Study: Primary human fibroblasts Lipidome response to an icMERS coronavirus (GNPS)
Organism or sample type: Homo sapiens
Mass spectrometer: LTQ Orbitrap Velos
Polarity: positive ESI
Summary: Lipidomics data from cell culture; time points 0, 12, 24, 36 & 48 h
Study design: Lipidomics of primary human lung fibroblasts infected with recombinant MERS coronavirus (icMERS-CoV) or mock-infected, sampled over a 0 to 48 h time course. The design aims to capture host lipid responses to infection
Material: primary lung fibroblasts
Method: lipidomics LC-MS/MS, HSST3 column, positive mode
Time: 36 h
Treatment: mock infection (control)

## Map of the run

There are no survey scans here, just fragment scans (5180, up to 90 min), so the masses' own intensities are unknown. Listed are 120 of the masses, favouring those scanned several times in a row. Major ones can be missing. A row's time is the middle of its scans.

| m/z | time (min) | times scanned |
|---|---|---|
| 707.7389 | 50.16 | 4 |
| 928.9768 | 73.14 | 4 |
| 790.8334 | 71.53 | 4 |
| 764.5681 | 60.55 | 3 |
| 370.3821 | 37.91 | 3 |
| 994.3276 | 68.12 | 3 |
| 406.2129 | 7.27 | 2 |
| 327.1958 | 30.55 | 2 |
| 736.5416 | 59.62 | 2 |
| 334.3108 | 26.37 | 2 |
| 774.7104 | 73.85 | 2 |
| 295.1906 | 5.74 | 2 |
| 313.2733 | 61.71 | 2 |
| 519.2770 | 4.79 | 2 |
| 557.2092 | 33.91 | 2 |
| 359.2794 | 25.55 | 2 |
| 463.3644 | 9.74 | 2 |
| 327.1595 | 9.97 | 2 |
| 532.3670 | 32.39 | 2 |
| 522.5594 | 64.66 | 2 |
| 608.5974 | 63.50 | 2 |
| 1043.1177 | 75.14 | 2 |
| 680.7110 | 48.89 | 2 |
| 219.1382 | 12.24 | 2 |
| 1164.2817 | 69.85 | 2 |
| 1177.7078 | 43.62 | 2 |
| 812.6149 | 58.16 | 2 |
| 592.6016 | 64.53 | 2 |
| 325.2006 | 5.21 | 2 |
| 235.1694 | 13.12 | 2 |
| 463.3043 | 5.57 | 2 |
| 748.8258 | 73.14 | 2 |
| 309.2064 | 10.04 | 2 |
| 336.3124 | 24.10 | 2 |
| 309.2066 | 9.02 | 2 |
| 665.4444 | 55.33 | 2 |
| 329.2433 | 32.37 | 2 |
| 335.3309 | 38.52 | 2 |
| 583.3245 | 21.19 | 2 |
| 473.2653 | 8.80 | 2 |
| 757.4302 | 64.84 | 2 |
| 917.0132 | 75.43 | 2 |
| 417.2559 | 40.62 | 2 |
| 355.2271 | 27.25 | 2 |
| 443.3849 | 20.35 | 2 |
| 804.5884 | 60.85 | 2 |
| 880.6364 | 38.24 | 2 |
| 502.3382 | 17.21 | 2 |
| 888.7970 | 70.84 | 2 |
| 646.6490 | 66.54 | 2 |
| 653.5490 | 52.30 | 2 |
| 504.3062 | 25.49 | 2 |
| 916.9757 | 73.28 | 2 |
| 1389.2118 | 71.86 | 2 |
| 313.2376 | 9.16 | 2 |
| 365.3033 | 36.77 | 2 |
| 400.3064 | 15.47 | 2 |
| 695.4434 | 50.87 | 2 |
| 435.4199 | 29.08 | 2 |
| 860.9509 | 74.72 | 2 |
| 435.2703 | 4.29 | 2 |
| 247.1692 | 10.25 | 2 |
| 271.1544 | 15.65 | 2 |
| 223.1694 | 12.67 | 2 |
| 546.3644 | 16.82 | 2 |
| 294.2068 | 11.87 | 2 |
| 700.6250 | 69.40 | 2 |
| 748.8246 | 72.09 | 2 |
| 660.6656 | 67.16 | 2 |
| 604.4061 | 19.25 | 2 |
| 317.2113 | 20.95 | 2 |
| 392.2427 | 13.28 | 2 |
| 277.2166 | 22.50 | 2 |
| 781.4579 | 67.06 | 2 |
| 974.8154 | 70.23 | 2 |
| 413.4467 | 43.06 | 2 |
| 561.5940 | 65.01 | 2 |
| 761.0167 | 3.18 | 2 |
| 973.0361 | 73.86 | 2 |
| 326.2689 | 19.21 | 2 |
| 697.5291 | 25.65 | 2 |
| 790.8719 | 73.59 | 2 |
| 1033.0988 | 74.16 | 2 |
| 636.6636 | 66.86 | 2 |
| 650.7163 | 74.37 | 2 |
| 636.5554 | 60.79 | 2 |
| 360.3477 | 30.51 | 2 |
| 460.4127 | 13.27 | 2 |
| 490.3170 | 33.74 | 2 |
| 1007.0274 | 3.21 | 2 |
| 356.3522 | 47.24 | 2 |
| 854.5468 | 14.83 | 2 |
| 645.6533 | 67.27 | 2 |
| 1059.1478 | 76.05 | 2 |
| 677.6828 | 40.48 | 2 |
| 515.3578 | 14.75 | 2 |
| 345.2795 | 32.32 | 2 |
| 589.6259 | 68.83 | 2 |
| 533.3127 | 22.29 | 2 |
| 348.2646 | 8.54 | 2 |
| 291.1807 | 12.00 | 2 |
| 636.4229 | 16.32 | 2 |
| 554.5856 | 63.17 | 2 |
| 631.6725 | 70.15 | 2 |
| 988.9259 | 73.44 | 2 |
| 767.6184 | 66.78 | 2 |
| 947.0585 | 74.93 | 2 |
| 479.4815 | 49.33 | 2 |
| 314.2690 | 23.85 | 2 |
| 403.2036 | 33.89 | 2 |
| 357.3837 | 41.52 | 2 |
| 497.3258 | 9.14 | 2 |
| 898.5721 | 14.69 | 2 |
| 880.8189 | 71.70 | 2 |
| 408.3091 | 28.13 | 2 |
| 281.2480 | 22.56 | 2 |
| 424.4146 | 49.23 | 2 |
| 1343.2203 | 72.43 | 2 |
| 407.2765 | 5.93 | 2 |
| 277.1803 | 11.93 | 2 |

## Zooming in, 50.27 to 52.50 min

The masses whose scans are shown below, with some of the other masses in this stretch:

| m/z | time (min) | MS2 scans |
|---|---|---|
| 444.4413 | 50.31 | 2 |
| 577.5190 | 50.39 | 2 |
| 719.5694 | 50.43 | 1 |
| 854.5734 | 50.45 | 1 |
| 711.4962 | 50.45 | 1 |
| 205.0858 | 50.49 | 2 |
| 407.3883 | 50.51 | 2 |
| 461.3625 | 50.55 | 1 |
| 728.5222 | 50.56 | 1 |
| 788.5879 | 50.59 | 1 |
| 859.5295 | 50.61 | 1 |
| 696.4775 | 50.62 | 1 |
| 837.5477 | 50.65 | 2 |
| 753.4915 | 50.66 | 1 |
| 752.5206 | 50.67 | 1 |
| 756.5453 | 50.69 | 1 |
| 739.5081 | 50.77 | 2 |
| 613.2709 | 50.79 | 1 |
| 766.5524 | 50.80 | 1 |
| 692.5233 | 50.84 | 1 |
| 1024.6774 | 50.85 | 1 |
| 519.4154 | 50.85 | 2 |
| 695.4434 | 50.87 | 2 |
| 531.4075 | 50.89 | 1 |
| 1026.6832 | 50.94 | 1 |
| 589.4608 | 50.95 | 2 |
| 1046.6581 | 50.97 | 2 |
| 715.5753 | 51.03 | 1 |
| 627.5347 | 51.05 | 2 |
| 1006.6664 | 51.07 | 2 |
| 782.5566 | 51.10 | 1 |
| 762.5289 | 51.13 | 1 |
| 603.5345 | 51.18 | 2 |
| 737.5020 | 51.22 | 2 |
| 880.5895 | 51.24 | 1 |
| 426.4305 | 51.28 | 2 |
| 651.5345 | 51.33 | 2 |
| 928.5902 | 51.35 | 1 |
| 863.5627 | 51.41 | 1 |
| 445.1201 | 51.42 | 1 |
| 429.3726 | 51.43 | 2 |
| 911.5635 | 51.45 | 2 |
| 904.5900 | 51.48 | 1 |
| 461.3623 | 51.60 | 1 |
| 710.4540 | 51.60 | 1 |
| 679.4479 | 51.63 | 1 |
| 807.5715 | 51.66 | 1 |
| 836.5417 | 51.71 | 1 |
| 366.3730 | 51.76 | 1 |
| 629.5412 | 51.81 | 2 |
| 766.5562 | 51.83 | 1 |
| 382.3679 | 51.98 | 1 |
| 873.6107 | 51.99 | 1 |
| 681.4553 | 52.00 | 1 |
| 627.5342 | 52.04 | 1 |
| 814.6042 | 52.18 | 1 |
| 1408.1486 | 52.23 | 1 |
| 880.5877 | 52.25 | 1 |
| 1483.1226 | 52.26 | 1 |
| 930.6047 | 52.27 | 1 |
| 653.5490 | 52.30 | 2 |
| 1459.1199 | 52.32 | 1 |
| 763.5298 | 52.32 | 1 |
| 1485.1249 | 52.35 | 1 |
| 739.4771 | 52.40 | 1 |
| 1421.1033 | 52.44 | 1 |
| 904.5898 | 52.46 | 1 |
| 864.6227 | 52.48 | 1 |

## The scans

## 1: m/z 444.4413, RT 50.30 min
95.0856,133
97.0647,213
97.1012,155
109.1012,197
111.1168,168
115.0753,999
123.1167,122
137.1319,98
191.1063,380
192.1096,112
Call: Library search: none. Ranked ion formulas (unconfirmed): C27H58NO3+, score 0.68. Top candidate: [M+H]+ of C27H57NO3. Assuming C27H58NO3+: peaks explained: 137.1319 C10H17+, 123.1167 C9H15+, 115.0753 C6H11O2+, 111.1168 C8H15+, 109.1012 C8H13+, 97.1012 C7H13+, 97.0647 C6H9O+, 95.0856 C7H11+.

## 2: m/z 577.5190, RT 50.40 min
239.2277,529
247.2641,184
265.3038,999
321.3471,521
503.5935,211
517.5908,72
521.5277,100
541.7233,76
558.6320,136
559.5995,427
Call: Ion formula C37H69O4+; adduct and structure open. A better scan would help confirm this.

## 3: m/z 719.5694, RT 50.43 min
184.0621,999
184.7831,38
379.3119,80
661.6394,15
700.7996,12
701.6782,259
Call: C39H80N2O7P+; most likely C39H79N2O7P as [M+H]+. No structure assigned. A better scan would help confirm this.
Annotated peaks: 184.0621: C11H8N2O+•

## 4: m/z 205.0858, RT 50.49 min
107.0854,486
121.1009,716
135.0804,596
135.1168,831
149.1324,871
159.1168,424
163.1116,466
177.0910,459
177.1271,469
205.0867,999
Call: Ion formula C12H13O3+; adduct and structure open.
Annotated peaks: 205.0867: C12H13O3+ precursor | 177.0910: C11H13O2+ | 135.0804: C9H11O+ | 121.1009: C9H13+ | 107.0854: C8H11+

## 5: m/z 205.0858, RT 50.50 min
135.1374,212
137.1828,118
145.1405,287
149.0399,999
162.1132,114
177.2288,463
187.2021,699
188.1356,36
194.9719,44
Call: C12H13O3+; most likely C12H12O3 as [M+H]+. No structure assigned. Much of the strong signal is not assigned to this ion.

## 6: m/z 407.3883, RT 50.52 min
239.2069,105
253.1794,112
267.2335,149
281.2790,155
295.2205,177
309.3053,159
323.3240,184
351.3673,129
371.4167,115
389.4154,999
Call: Ion formula C27H51O2+; adduct and structure open. A better scan would help confirm this. Much of the strong signal is not assigned to this ion.

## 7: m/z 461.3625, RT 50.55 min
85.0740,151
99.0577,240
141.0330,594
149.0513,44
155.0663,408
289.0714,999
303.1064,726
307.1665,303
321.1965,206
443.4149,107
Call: Ion formula probably C29H49O4+. A better scan would help confirm this. Much of the strong signal is not assigned to this ion.

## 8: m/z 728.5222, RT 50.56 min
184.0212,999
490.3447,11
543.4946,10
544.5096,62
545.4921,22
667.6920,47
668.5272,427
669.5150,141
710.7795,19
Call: Ion formula probably C38H76NNaO8P+. Another ion of the same compound would help confirm this.
Annotated peaks: 184.0212: C5H7NNaO5+

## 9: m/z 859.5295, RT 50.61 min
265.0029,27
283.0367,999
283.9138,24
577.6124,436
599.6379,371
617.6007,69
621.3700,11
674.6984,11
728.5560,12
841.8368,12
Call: C43H81NaO13P+; most likely C43H81O13P as [M+Na]+. No structure assigned. Class: Glycerophospholipids. A better scan would help confirm this.

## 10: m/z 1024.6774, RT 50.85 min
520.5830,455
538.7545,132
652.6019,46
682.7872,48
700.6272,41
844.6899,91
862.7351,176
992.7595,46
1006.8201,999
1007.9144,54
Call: Ion formula probably C52H98NO18+. Another ion of the same compound would help confirm this. Much of the strong signal is not assigned to this ion.

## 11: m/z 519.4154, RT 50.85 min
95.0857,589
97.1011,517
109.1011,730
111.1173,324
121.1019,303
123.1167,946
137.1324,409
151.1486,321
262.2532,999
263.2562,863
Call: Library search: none. No formula scored well. By mass alone: 151.1486 C11H19+, 137.1324 C10H17+, 123.1167 C9H15+, 121.1019 C9H13+, 111.1173 C8H15+, 109.1011 C8H13+, 97.1011 C7H13+, 95.0857 C7H11+.

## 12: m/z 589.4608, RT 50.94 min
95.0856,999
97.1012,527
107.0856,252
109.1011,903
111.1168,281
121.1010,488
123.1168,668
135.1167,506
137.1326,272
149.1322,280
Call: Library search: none. Ranked ion formulas (unconfirmed): C40H61O3+, score 0.38; C33H66O6P+, score 0.16. By mass alone: 149.1322 C11H17+, 137.1326 C10H17+, 135.1167 C10H15+, 123.1168 C9H15+, 121.1010 C9H13+, 111.1168 C8H15+, 109.1011 C8H13+, 107.0856 C8H11+, 97.1012 C7H13+, 95.0856 C7H11+.

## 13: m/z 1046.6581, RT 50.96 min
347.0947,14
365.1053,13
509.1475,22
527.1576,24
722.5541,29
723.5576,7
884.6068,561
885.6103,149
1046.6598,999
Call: [M+Na]+ of C52H97NO18; a weak lead is iGb3Cer d18:1/16:0, CCCCCCCCCCCCCC=CC(O)C(COC1OC(CO)C(OC2OC(CO)C(O)C(OC3OC(CO)C(O)C(O)C3O)C2O)C(O)C1O)NC(=O)CCCCCCCCCCCCCCC or something close to it. Class: Sphingolipids.
Chance of each structure for C52H97NO18 [M+Na]+: iGb3Cer d18:1/16:0, CCCCCCCCCCCCCC=CC(O)C(COC1OC(CO)C(OC2OC(CO)C(O)C(OC3OC(CO)C(O)C(O)C3O)C2O)C(O)C1O)NC(=O)CCCCCCCCCCCCCCC (0.07) | CCCCCCCCCCCCCC=CC(O)C(COC1OC(CO)C(OC2OC(CO)C(OC3OC(CO)C(O)C(O)C3O)C(O)C2O)C(O)C1O)NC(=O)CCCCCCCCCCCCCCC (0.07) | CCCCCCCCCCCCC=CC(O)C(COC1OC(CO)C(OC2OC(CO)C(OC3OC(CO)C(O)C(O)C3O)C(O)C2O)C(O)C1O)NC(=O)CCCCCCCCCCCCCCCC (0.04) | CCCCCCCCCCCCCCC=CC(O)C(COC1OC(CO)C(OC2OC(CO)C(OC3OC(CO)C(O)C(O)C3O)C(O)C2O)C(O)C1O)NC(=O)CCCCCCCCCCCCCC (0.03) | something else (0.79)
Annotated peaks: 1046.6598: C52H97NNaO18+ precursor | 884.6068: C46H87NNaO13+ | 722.5541: C40H77NNaO8+

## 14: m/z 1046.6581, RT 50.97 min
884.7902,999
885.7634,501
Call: Ion formula C52H97NNaO18+; adduct and structure open. A better scan would help confirm this.

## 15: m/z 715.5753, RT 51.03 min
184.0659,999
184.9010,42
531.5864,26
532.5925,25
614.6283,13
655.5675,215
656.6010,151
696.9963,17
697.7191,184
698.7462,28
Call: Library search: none. Ranked ion formulas (unconfirmed): C40H80N2O6P+, score 0.10.

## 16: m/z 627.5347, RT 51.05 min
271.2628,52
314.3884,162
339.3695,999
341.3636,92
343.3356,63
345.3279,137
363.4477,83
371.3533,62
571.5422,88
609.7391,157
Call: Ion formula probably C41H71O4+. A better scan would help confirm this. Much of the strong signal is not assigned to this ion.

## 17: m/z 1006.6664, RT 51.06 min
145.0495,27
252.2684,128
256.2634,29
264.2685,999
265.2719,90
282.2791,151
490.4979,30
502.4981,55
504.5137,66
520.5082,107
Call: C52H96NO17+; most likely C52H97NO18 as [M+H-H2O]+. No structure assigned. Class: Sphingolipids.
Chance of each structure for C52H97NO18 [M+H-H2O]+: CCCCCCCCCCCCCC=CC(O)C(COC1OC(CO)C(OC2OC(CO)C(OC3OC(CO)C(O)C(O)C3O)C(O)C2O)C(O)C1O)NC(=O)CCCCCCCCCCCCCCC (0.24) | iGb3Cer d18:1/16:0, CCCCCCCCCCCCCC=CC(O)C(COC1OC(CO)C(OC2OC(CO)C(O)C(OC3OC(CO)C(O)C(O)C3O)C2O)C(O)C1O)NC(=O)CCCCCCCCCCCCCCC (0.06) | CCCCCCCCCCCCCC=CC(O)C(COC1OC(COC2OC(COC3OC(CO)C(O)C(O)C3O)C(O)C(O)C2O)C(O)C(O)C1O)NC(=O)CCCCCCCCCCCCCCC (0.04) | something else (0.66)
Annotated peaks: 504.5137: C34H66NO+ | 502.4981: C34H64NO+ | 282.2791: C18H36NO+ | 264.2685: C18H34N+ | 252.2684: C17H34N+

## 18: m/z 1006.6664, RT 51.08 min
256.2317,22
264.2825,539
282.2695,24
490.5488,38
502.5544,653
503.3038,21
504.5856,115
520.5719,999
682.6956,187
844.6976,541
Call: Ion formula C52H96NO17+; adduct and structure open. A better scan would help confirm this. Much of the strong signal is not assigned to this ion.

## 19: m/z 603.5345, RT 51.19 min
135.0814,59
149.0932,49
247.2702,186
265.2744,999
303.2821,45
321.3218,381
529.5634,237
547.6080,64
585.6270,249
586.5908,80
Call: Ion formula C39H71O4+; adduct and structure open. A better scan would help confirm this.

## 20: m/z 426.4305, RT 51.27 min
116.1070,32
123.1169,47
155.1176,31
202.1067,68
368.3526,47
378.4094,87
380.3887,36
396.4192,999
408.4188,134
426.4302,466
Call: C27H56NO2+; most likely C27H55NO2 as [M+H]+. No structure assigned.
Annotated peaks: 426.4302: C27H56NO2+ precursor | 408.4188: C27H54NO+ | 396.4192: C26H54NO+ | 378.4094: C26H52N+ | 368.3526: C23H46NO2+ | 123.1169: C9H15+

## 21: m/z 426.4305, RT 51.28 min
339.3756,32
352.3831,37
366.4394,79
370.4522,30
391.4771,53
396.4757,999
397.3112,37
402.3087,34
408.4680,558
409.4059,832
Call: Ion formula C27H56NO2+; adduct and structure open. Much of the strong signal is not assigned to this ion.

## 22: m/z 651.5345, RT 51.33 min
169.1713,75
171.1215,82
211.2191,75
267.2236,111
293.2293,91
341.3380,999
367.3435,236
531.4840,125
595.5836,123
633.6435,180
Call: Ion formula C43H71O4+; adduct and structure open. A better scan would help confirm this. Much of the strong signal is not assigned to this ion.

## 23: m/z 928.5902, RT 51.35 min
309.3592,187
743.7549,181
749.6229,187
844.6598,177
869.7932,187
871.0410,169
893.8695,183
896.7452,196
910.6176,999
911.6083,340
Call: Ion formula probably C49H87NO13P+. Much of the strong signal is not assigned to this ion.

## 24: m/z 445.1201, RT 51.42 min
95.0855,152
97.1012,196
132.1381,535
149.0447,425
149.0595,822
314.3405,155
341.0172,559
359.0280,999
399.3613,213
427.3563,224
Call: Likely siloxane background ion.

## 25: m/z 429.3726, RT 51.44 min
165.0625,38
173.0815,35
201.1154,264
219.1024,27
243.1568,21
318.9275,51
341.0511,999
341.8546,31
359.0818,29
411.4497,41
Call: Likely siloxane background ion. A better scan would help confirm this.

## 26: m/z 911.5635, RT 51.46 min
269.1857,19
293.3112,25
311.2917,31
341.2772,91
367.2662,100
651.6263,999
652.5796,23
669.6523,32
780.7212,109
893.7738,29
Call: Ion formula C49H84O13P+; adduct and structure open. A better scan would help confirm this. Much of the strong signal is not assigned to this ion.

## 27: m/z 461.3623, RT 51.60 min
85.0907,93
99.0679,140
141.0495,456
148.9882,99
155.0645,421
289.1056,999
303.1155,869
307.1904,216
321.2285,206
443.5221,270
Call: Ion formula C29H49O4+; adduct and structure open. A better scan would help confirm this. Much of the strong signal is not assigned to this ion.

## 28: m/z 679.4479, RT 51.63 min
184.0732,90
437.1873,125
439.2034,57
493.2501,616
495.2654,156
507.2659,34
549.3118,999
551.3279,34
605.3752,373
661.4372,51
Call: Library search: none. Ranked ion formulas (unconfirmed): C44H59N2O4+, score 0.14.

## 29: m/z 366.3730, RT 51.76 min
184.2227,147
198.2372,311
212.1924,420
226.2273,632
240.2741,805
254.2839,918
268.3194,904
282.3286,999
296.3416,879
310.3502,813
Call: Ion formula probably C24H48NO+.
Annotated peaks: 254.2839: C17H36N+

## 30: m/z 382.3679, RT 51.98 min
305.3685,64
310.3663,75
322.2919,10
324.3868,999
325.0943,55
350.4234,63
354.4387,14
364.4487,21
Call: Ion formula probably C24H48NO2+. Much of the strong signal is not assigned to this ion.

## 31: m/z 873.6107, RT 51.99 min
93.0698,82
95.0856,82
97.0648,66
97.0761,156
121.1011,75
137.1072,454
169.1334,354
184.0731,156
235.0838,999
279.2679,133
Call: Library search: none. No formula scored well. By mass alone: 137.1072 C8H13N2+, 121.1011 C9H13+, 97.0761 C5H9N2+, 95.0856 C7H11+, 93.0698 C7H9+.

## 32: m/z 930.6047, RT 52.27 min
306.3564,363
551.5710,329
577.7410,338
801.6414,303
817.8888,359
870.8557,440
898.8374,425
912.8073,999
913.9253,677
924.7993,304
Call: Ion formula probably C49H89NO13P+. Another ion of the same compound would help confirm this. Much of the strong signal is not assigned to this ion.

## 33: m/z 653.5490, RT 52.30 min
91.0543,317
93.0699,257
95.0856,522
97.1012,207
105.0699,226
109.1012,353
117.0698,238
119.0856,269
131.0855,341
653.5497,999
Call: Ion formula C43H73O4+; adduct and structure open.
Annotated peaks: 653.5497: C43H73O4+ precursor | 131.0855: C10H11+ | 119.0856: C9H11+ | 117.0698: C9H9+ | 109.1012: C8H13+ | 105.0699: C8H9+ | 97.1012: C7H13+ | 95.0856: C7H11+ | 93.0699: C7H9+ | 91.0543: C7H7+

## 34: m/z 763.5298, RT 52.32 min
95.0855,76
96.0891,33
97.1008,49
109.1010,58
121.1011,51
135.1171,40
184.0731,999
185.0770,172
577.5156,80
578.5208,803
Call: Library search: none. No formula scored well. By mass alone: 121.1011 C9H13+, 109.1010 C8H13+, 95.0855 C7H11+.

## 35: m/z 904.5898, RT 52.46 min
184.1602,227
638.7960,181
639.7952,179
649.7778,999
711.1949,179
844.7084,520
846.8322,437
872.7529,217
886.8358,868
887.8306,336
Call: Ion formula probably C47H87NO13P+. Much of the strong signal is not assigned to this ion.

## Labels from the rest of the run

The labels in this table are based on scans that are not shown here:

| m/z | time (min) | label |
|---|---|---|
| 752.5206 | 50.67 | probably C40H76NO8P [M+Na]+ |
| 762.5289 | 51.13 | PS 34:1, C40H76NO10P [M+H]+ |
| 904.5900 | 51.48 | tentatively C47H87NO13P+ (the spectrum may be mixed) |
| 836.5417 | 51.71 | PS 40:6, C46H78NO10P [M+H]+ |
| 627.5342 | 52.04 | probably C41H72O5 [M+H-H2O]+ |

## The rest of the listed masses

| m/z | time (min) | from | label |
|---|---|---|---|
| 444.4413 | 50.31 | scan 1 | unassigned |
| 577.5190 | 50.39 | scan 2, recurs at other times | probably C37H69O4+ (perhaps background, or a peak's tail) |
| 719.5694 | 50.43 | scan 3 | probably C39H79N2O7P [M+H]+ |
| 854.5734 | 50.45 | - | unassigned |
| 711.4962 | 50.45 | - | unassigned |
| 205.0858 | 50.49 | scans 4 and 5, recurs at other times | probably C12H12O3 [M+H]+ (the spectrum may be mixed) (perhaps background, or a peak's tail) |
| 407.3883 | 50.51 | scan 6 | probably C27H51O2+ (the spectrum may be mixed) |
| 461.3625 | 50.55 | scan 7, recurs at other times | tentatively C29H49O4+ (the spectrum may be mixed) (perhaps background, or a peak's tail) |
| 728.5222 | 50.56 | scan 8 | tentatively C38H76NNaO8P+ |
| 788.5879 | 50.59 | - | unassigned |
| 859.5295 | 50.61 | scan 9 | probably C43H81O13P [M+Na]+ |
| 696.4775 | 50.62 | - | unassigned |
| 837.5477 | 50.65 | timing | probably [M+H]+ of the molecule that gives 859.5295 (C43H81O13P) |
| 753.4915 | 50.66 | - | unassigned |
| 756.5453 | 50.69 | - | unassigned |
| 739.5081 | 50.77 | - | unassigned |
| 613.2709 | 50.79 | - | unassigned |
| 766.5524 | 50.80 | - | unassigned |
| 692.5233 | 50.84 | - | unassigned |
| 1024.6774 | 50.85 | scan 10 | tentatively C52H98NO18+ (the spectrum may be mixed) |
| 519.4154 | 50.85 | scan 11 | unassigned |
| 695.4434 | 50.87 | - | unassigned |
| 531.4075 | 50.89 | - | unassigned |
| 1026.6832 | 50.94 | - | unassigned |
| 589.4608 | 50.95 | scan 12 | unassigned |
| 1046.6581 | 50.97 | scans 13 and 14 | tentatively iGb3Cer d18:1/16:0 or an isomer, C52H97NO18 [M+Na]+ |
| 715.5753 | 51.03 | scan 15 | unassigned |
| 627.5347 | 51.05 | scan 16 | tentatively C41H71O4+ (the spectrum may be mixed) |
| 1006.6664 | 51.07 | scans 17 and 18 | probably C52H97NO18 [M+H-H2O]+ |
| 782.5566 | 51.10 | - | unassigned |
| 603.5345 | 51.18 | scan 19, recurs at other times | probably C39H71O4+ (perhaps background, or a peak's tail) |
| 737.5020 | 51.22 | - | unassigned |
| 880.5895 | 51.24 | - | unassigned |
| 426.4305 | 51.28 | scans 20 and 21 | probably C27H55NO2 [M+H]+ |
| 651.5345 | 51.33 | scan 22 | probably C43H71O4+ (the spectrum may be mixed) |
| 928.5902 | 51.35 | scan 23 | tentatively C49H87NO13P+ (the spectrum may be mixed) |
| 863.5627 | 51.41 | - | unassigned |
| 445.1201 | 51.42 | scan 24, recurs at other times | probably a siloxane background ion (perhaps background, or a peak's tail) |
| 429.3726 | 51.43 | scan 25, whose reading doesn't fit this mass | unassigned |
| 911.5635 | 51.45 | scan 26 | probably C49H84O13P+ (the spectrum may be mixed) |
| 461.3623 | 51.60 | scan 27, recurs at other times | probably C29H49O4+ (the spectrum may be mixed) (perhaps background, or a peak's tail) |
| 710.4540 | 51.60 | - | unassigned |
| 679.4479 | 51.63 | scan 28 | unassigned |
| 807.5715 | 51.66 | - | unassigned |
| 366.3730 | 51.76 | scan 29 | tentatively C24H48NO+ |
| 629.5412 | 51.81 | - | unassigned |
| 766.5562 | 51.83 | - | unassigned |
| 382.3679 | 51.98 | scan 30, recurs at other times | tentatively C24H48NO2+ (the spectrum may be mixed) (perhaps background, or a peak's tail) |
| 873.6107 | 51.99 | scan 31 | unassigned |
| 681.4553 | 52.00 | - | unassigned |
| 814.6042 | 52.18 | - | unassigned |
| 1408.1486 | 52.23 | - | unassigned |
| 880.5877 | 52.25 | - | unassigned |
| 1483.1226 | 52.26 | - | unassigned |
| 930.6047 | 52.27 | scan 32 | tentatively C49H89NO13P+ (the spectrum may be mixed) |
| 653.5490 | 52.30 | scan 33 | C43H73O4+ |
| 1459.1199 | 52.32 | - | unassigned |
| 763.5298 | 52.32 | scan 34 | unassigned |
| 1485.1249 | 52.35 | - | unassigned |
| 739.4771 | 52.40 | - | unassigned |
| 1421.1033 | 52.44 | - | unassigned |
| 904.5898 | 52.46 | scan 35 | tentatively C47H87NO13P+ (the spectrum may be mixed) |
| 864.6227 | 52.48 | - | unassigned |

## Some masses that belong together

- At 50.61 min, 2 masses probably come from one molecule, C43H81O13P: 859.5295 [M+Na]+ and 837.5477 [M+H]+.